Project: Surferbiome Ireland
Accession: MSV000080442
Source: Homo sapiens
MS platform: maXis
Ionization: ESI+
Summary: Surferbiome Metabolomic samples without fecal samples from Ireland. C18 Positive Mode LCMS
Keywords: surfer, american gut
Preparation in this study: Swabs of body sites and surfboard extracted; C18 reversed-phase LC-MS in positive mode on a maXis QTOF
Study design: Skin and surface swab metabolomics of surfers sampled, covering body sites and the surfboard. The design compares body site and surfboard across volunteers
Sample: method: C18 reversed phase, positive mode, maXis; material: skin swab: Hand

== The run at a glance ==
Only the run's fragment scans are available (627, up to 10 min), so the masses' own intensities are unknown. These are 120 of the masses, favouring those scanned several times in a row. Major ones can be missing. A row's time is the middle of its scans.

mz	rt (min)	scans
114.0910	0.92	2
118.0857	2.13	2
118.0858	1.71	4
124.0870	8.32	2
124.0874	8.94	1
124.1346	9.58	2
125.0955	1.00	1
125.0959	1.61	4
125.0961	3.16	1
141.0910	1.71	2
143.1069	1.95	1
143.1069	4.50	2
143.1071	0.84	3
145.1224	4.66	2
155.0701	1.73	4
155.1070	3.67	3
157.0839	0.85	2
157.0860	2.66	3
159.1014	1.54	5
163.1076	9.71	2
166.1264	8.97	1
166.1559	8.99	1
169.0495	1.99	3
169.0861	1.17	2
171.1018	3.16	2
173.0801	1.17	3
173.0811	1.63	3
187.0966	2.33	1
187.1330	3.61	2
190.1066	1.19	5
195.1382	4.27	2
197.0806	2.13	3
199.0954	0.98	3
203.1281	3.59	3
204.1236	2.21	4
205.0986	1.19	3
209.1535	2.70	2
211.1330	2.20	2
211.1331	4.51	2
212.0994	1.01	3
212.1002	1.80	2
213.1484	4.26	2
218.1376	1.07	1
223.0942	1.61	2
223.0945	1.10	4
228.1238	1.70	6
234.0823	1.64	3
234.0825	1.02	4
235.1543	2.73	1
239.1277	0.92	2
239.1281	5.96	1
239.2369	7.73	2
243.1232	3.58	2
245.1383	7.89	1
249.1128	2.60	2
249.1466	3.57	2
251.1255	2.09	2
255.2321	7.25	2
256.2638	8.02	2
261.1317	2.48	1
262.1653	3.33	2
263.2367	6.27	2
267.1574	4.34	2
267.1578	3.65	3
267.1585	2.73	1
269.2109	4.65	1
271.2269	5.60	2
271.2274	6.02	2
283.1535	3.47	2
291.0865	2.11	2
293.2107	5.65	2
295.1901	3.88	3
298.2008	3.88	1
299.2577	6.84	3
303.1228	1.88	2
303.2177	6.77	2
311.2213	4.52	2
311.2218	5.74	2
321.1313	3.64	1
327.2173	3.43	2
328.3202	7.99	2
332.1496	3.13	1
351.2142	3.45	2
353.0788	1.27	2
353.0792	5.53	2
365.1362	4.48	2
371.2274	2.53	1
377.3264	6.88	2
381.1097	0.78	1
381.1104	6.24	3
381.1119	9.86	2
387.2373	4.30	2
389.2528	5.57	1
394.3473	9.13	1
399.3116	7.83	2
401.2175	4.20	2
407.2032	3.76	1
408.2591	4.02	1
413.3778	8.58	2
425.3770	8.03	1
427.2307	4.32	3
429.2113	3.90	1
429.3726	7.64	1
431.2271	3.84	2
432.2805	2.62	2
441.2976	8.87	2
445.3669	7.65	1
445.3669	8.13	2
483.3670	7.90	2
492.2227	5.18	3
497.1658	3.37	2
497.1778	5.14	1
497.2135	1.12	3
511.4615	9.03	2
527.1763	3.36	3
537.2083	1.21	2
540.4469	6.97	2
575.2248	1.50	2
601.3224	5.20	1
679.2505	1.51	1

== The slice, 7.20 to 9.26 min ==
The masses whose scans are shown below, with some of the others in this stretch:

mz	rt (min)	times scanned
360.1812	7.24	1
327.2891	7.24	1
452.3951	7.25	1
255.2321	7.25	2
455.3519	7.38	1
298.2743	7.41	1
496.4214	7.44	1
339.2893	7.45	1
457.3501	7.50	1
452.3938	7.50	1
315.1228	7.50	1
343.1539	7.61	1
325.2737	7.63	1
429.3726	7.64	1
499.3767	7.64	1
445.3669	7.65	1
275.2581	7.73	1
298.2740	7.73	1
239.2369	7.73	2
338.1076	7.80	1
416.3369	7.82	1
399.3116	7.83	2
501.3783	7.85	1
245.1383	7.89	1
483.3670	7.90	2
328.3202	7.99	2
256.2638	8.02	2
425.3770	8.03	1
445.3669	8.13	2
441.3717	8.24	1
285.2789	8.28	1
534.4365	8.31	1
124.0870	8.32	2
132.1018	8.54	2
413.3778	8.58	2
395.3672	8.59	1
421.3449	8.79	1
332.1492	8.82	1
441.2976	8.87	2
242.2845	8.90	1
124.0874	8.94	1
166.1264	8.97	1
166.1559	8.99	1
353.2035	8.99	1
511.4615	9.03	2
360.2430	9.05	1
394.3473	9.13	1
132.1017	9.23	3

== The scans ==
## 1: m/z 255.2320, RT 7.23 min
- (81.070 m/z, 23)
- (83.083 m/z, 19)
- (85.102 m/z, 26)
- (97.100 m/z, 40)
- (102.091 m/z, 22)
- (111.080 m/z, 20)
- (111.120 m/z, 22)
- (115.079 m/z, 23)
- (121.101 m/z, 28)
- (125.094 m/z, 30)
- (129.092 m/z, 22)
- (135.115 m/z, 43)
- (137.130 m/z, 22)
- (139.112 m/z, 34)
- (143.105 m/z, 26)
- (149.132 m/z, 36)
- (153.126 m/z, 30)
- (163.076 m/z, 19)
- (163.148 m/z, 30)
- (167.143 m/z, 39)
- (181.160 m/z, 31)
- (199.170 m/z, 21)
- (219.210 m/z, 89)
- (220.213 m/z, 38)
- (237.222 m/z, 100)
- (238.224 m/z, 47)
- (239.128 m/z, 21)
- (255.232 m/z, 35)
The ion is C16H31O2+.

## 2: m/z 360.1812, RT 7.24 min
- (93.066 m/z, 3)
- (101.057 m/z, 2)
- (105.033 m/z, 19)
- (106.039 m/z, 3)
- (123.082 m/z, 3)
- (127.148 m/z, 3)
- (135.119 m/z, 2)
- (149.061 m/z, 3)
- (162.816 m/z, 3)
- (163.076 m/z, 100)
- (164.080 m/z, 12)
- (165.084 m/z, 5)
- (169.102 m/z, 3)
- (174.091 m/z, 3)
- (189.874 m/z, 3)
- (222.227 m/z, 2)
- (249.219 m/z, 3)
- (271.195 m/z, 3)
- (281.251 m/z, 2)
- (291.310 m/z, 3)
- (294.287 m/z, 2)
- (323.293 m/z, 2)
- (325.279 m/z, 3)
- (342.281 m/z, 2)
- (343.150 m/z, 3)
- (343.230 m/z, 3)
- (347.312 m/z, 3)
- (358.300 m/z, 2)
Tentatively Di(propylene glycol) dibenzoate, CC(COCC(C)OC(=O)c1ccccc1)OC(=O)c1ccccc1 (C20H22O5, [M+NH4]+). This scan alone may not settle the call.
Annotated peaks: 105.033 C7H5O+ | 163.076 C10H11O2+
Candidates for C20H22O5 [M+NH4]+, with the chance of each: Di(propylene glycol) dibenzoate, CC(COCC(C)OC(=O)c1ccccc1)OC(=O)c1ccccc1, p=0.56 | 2-(2-benzoyloxypropoxy)propyl benzoate, CC(COC(=O)c1ccccc1)OCC(C)OC(=O)c1ccccc1, p=0.10 | 2-(1-benzoyloxypropan-2-yloxy)propyl benzoate, CC(COC(=O)c1ccccc1)OC(C)COC(=O)c1ccccc1, p=0.05 | 3-(3-benzoyloxypropoxy)propyl benzoate, O=C(OCCCOCCCOC(=O)c1ccccc1)c1ccccc1, p=0.04 | something else, p=0.25

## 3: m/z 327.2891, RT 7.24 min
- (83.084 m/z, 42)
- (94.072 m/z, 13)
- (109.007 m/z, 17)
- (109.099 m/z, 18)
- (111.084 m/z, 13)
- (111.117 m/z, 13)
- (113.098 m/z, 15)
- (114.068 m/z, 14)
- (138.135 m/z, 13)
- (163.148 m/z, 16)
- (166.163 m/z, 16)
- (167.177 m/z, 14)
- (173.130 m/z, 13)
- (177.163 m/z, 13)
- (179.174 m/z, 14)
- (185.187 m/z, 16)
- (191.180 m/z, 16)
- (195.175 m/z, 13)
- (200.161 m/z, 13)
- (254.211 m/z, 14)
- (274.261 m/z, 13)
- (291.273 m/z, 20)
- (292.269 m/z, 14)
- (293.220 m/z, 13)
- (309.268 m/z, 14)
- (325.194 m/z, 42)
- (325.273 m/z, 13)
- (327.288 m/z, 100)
Ion formula probably C20H39O3+. Some main peaks are unassigned, so the spectrum may be mixed.

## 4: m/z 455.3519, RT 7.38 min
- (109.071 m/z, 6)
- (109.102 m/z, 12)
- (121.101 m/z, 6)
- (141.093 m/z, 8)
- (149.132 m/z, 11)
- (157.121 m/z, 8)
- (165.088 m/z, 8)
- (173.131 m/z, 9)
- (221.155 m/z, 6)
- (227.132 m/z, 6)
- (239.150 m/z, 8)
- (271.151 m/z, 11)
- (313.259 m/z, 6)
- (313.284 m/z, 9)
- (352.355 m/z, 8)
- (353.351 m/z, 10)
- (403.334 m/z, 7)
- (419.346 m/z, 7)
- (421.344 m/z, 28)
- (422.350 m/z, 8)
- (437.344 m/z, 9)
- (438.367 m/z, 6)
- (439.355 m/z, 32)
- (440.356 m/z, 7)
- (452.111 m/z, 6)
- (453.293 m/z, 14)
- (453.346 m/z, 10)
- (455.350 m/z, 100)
The ion is C30H47O3+.

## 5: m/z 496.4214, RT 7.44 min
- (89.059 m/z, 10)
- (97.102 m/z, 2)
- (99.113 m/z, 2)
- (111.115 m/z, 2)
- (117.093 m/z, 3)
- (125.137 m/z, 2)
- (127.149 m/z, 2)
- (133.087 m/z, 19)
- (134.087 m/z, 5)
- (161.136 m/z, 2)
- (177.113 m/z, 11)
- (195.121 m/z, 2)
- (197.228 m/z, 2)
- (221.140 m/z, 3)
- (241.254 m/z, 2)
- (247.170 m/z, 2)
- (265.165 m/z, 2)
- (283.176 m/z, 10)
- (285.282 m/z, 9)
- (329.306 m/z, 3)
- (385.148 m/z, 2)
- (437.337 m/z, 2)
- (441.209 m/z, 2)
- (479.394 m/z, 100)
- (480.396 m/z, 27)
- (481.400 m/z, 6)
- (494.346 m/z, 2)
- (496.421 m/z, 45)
Tentatively 3,6,9,12,15,18-Hexaoxadotriacontan-1-ol, CCCCCCCCCCCCCCOCCOCCOCCOCCOCCOCCO or a related isomer (C26H54O7, [M+NH4]+).
Annotated peaks: 283.176 C12H27O7+ | 479.394 C26H55O7+ | 496.421 C26H58NO7+ (precursor)
Candidates for C26H54O7 [M+NH4]+, with the chance of each: 3,6,9,12,15,18-Hexaoxadotriacontan-1-ol, CCCCCCCCCCCCCCOCCOCCOCCOCCOCCOCCO, p=0.38 | something else, p=0.62

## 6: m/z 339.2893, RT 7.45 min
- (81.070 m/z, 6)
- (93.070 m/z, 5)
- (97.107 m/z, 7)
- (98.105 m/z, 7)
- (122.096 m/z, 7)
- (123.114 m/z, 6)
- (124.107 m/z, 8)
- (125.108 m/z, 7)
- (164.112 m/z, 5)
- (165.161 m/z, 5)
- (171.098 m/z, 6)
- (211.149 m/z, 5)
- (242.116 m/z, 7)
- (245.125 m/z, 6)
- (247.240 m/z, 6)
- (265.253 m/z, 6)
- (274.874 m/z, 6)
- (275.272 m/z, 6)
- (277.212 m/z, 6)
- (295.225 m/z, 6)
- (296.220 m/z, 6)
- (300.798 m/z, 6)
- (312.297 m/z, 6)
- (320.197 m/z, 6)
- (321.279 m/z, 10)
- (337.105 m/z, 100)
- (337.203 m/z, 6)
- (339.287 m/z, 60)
Ion formula probably C21H39O3+.

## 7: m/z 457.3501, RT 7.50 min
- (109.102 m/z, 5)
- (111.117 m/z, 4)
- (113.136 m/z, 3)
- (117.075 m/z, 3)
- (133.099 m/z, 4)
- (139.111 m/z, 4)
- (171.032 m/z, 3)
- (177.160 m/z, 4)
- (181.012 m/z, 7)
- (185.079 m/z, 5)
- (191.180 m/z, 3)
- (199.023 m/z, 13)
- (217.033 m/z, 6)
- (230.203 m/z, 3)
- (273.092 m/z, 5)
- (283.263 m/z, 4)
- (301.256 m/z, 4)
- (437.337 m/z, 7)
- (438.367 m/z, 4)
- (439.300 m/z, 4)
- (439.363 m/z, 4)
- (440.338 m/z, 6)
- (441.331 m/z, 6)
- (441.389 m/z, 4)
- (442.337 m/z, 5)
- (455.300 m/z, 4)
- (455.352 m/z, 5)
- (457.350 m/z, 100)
Small ions: 111.117 C8H15+, 109.102 C8H13+.

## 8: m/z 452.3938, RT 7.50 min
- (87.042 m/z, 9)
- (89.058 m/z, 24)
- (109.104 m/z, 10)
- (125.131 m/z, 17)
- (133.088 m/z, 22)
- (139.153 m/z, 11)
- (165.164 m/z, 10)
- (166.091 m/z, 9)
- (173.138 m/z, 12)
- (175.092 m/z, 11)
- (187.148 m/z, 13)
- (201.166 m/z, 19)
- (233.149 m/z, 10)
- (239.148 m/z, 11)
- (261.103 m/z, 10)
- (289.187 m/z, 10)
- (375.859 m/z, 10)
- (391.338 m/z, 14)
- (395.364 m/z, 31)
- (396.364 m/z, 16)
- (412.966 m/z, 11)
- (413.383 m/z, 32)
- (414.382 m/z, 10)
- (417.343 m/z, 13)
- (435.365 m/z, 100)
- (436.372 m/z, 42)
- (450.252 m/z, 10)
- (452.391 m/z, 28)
Ion formula probably C24H54NO6+. This scan alone may not settle the call.

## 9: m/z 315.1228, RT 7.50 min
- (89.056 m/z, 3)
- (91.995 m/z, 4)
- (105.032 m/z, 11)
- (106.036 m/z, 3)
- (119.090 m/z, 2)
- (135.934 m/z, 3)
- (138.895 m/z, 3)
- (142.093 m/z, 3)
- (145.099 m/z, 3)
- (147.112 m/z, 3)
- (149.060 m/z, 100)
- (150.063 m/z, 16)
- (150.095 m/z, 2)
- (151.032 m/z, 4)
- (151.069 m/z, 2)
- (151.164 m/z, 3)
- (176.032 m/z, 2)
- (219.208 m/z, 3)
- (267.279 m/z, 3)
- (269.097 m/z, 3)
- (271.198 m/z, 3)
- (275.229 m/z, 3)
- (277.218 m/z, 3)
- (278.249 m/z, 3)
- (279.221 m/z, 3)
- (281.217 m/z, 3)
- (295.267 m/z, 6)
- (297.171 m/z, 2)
Tentatively Diethylene glycol dibenzoate, O=C(OCCOCCOC(=O)c1ccccc1)c1ccccc1 (C18H18O5, [M+H]+). This scan alone may not settle the call.
Annotated peaks: 149.060 C9H9O2+
Candidates for C18H18O5 [M+H]+, with the chance of each: Diethylene glycol dibenzoate, O=C(OCCOCCOC(=O)c1ccccc1)c1ccccc1, p=0.50 | something else, p=0.50

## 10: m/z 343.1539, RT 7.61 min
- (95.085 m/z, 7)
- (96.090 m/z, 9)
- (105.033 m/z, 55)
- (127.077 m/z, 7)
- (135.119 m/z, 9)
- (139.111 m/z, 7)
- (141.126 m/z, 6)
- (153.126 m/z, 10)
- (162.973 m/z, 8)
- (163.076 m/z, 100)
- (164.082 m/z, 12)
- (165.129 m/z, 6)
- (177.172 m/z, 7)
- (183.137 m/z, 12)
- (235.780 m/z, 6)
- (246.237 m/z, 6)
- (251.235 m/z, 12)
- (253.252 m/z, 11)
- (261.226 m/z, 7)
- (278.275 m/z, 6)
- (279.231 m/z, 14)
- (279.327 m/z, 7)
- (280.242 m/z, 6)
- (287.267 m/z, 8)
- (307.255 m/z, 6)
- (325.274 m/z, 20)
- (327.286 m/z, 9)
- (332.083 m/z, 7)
Likely Di(propylene glycol) dibenzoate, CC(COCC(C)OC(=O)c1ccccc1)OC(=O)c1ccccc1 or a close isomer (C20H22O5, [M+H]+).
Annotated peaks: 95.085 C7H11+ | 105.033 C7H5O+ | 139.111 C9H15O+ | 163.076 C10H11O2+
Candidates for C20H22O5 [M+H]+, with the chance of each: Di(propylene glycol) dibenzoate, CC(COCC(C)OC(=O)c1ccccc1)OC(=O)c1ccccc1, p=0.43 | 2-(2-benzoyloxypropoxy)propyl benzoate, CC(COC(=O)c1ccccc1)OCC(C)OC(=O)c1ccccc1, p=0.20 | 3-(3-benzoyloxypropoxy)propyl benzoate, O=C(OCCCOCCCOC(=O)c1ccccc1)c1ccccc1, p=0.10 | something else, p=0.27

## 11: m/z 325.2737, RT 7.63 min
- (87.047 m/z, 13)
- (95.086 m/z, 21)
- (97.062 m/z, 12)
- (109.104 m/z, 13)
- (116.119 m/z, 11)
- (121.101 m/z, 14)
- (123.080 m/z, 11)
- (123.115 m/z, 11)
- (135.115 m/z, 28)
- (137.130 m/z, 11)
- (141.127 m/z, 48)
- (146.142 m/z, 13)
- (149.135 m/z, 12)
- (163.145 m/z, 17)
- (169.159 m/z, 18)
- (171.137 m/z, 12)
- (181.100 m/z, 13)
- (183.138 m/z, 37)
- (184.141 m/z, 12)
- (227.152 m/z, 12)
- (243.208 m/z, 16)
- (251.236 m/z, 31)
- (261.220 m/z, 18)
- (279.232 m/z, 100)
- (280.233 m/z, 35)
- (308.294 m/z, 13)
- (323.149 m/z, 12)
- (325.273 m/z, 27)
Ion formula probably C20H37O3+.
Annotated peaks: 95.086 C7H11+ | 121.101 C9H13+ | 123.080 C8H11O+ | 141.127 C9H17O+ | 169.159 C11H21O+ | 171.137 C10H19O2+ | 183.138 C11H19O2+ | 251.236 C17H31O+ | 261.220 C18H29O+ | 279.232 C18H31O2+ | 325.273 C20H37O3+ (precursor)

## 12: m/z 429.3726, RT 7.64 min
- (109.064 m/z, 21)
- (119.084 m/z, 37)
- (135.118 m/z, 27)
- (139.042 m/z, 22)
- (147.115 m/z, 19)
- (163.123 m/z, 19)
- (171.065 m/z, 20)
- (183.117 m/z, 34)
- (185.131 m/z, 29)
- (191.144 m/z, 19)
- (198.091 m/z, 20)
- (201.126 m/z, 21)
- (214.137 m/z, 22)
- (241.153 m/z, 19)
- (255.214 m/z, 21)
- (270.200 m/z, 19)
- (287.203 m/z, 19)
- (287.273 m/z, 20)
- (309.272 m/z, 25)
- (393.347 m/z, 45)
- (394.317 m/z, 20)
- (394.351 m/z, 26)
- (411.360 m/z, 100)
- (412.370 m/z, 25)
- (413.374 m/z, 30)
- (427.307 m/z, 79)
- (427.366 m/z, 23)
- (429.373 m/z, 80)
Ion formula probably C29H49O2+.

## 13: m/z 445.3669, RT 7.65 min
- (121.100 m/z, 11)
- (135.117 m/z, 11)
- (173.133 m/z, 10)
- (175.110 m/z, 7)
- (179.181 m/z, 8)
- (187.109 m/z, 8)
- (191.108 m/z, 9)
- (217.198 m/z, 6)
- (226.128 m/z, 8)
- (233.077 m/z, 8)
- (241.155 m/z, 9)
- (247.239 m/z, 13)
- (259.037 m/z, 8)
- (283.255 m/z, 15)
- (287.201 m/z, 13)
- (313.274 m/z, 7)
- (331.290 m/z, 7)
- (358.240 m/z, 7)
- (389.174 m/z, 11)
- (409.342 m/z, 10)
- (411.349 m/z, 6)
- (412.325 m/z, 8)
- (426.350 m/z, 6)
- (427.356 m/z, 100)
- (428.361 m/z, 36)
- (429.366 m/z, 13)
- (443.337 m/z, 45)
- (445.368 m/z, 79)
Ion formula probably C29H49O3+.

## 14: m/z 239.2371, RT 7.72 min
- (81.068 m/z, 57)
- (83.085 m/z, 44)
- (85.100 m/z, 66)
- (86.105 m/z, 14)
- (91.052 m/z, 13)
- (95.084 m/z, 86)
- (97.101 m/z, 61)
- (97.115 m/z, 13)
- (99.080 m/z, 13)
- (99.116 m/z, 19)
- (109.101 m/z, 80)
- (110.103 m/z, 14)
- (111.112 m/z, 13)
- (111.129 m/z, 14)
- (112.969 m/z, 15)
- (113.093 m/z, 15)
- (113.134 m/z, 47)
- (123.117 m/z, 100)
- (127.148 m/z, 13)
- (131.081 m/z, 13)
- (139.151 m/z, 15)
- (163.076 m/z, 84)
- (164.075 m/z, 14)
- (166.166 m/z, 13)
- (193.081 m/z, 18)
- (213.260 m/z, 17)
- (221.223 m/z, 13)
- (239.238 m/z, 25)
The ion is C16H31O+. This scan alone may not settle the call. Some main peaks are unassigned, so the spectrum may be mixed.

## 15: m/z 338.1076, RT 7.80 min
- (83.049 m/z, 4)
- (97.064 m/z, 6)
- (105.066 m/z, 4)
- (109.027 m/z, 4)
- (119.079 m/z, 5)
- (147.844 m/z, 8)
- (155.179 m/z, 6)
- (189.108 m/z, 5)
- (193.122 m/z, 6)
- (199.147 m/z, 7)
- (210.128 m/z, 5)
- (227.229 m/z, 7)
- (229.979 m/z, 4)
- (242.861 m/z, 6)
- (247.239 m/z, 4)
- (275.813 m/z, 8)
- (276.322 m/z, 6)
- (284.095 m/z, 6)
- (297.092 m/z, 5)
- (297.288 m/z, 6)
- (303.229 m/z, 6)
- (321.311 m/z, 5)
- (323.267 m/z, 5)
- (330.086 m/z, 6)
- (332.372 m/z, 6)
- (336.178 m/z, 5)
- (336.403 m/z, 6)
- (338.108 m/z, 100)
Ion formula probably C12H20NO10+. Possibly formed in the source.

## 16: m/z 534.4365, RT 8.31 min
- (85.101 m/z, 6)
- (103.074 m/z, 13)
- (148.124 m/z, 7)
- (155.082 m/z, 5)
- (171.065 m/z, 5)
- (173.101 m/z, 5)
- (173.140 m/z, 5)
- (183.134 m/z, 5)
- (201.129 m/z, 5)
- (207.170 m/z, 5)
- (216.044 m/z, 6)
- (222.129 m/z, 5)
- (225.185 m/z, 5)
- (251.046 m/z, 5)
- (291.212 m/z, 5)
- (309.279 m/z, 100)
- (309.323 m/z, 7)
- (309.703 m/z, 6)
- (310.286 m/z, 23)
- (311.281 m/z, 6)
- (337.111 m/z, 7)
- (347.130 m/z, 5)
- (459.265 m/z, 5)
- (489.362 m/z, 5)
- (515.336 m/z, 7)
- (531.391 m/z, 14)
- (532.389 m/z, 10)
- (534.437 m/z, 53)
Small ions: 85.101 C6H13+. Ranked ion formulas (unconfirmed): C33H60NO2S+ 0.08.

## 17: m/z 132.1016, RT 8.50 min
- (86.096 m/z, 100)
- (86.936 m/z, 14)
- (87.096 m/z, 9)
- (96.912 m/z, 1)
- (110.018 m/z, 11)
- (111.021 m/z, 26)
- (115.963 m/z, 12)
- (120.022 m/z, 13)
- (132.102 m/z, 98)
C6H14NO2+; most likely C6H13NO2 as [M+H]+. No structure assigned. Class: Carboxylic acids and derivatives.
Annotated peaks: 86.096 C5H12N+ | 132.102 C6H14NO2+ (precursor)
Candidates for C6H13NO2 [M+H]+, with the chance of each: Leucine, CC(C)CC(N)C(=O)O, p=0.13 | Isoleucine, CCC(C)C(N)C(=O)O, p=0.04 | something else, p=0.83

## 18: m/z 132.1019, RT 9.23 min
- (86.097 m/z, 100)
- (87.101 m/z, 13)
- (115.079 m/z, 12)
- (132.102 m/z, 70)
C6H14NO2+; most likely C6H13NO2 as [M+H]+. No structure assigned. Class: Carboxylic acids and derivatives.
Annotated peaks: 86.097 C5H12N+ | 132.102 C6H14NO2+ (precursor)
Candidates for C6H13NO2 [M+H]+, with the chance of each: Isoleucine, CCC(C)C(N)C(=O)O, p=0.16 | Leucine, CC(C)CC(N)C(=O)O, p=0.05 | (2-amino-3-methylbutan-2-yl) formate, CC(C)C(C)(N)OC=O, p=0.03 | something else, p=0.76

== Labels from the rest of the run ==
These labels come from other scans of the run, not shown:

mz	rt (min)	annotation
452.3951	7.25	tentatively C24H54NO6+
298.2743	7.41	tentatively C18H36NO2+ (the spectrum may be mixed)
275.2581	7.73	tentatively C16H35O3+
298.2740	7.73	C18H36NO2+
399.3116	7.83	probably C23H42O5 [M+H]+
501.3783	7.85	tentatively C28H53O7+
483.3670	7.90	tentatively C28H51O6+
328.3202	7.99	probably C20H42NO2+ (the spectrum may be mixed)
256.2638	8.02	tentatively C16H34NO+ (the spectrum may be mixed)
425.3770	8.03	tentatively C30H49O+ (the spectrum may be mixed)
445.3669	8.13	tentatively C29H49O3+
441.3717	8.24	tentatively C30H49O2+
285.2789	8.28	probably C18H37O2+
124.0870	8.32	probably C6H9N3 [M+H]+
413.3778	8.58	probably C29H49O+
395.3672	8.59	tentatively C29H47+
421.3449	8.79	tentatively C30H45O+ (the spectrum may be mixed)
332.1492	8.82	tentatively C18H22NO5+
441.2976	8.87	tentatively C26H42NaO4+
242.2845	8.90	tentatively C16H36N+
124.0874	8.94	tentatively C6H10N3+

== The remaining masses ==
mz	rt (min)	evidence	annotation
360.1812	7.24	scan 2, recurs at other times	tentatively Di(propylene glycol) dibenzoate, C20H22O5 [M+NH4]+, usually a lab contaminant (perhaps background, or a peak's tail)
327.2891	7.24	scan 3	tentatively C20H39O3+ (the spectrum may be mixed)
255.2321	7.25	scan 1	probably C16H31O2+
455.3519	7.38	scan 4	probably C30H47O3+
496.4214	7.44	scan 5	tentatively 3,6,9,12,15,18-Hexaoxadotriacontan-1-ol or an isomer, C26H54O7 [M+NH4]+, usually a lab contaminant
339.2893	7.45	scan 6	tentatively C21H39O3+
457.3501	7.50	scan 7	unknown
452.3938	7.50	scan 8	tentatively C24H54NO6+
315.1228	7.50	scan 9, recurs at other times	tentatively Diethylene glycol dibenzoate, C18H18O5 [M+H]+, usually a lab contaminant (perhaps background, or a peak's tail)
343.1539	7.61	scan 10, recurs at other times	likely Di(propylene glycol) dibenzoate or an isomer, C20H22O5 [M+H]+, usually a lab contaminant (perhaps background, or a peak's tail)
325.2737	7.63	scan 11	tentatively C20H37O3+
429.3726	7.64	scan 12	tentatively C29H49O2+
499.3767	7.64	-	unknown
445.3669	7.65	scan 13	tentatively C29H49O3+
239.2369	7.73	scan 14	probably C16H31O+ (the spectrum may be mixed)
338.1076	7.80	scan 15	tentatively C12H20NO10+
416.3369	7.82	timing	probably [M+NH4]+ of the molecule that gives 399.3116 (C23H42O5)
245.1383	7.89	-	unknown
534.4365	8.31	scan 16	unknown
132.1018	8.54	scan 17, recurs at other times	probably C6H13NO2 [M+H]+ (perhaps background, or a peak's tail)
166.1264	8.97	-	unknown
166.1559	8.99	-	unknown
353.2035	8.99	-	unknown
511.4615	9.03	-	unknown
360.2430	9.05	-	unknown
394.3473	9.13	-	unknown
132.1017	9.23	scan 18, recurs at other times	probably C6H13NO2 [M+H]+ (perhaps background, or a peak's tail)

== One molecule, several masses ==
- At 7.83 min, 2 masses probably come from one molecule, C23H42O5: 399.3116 [M+H]+ and 416.3369 [M+NH4]+.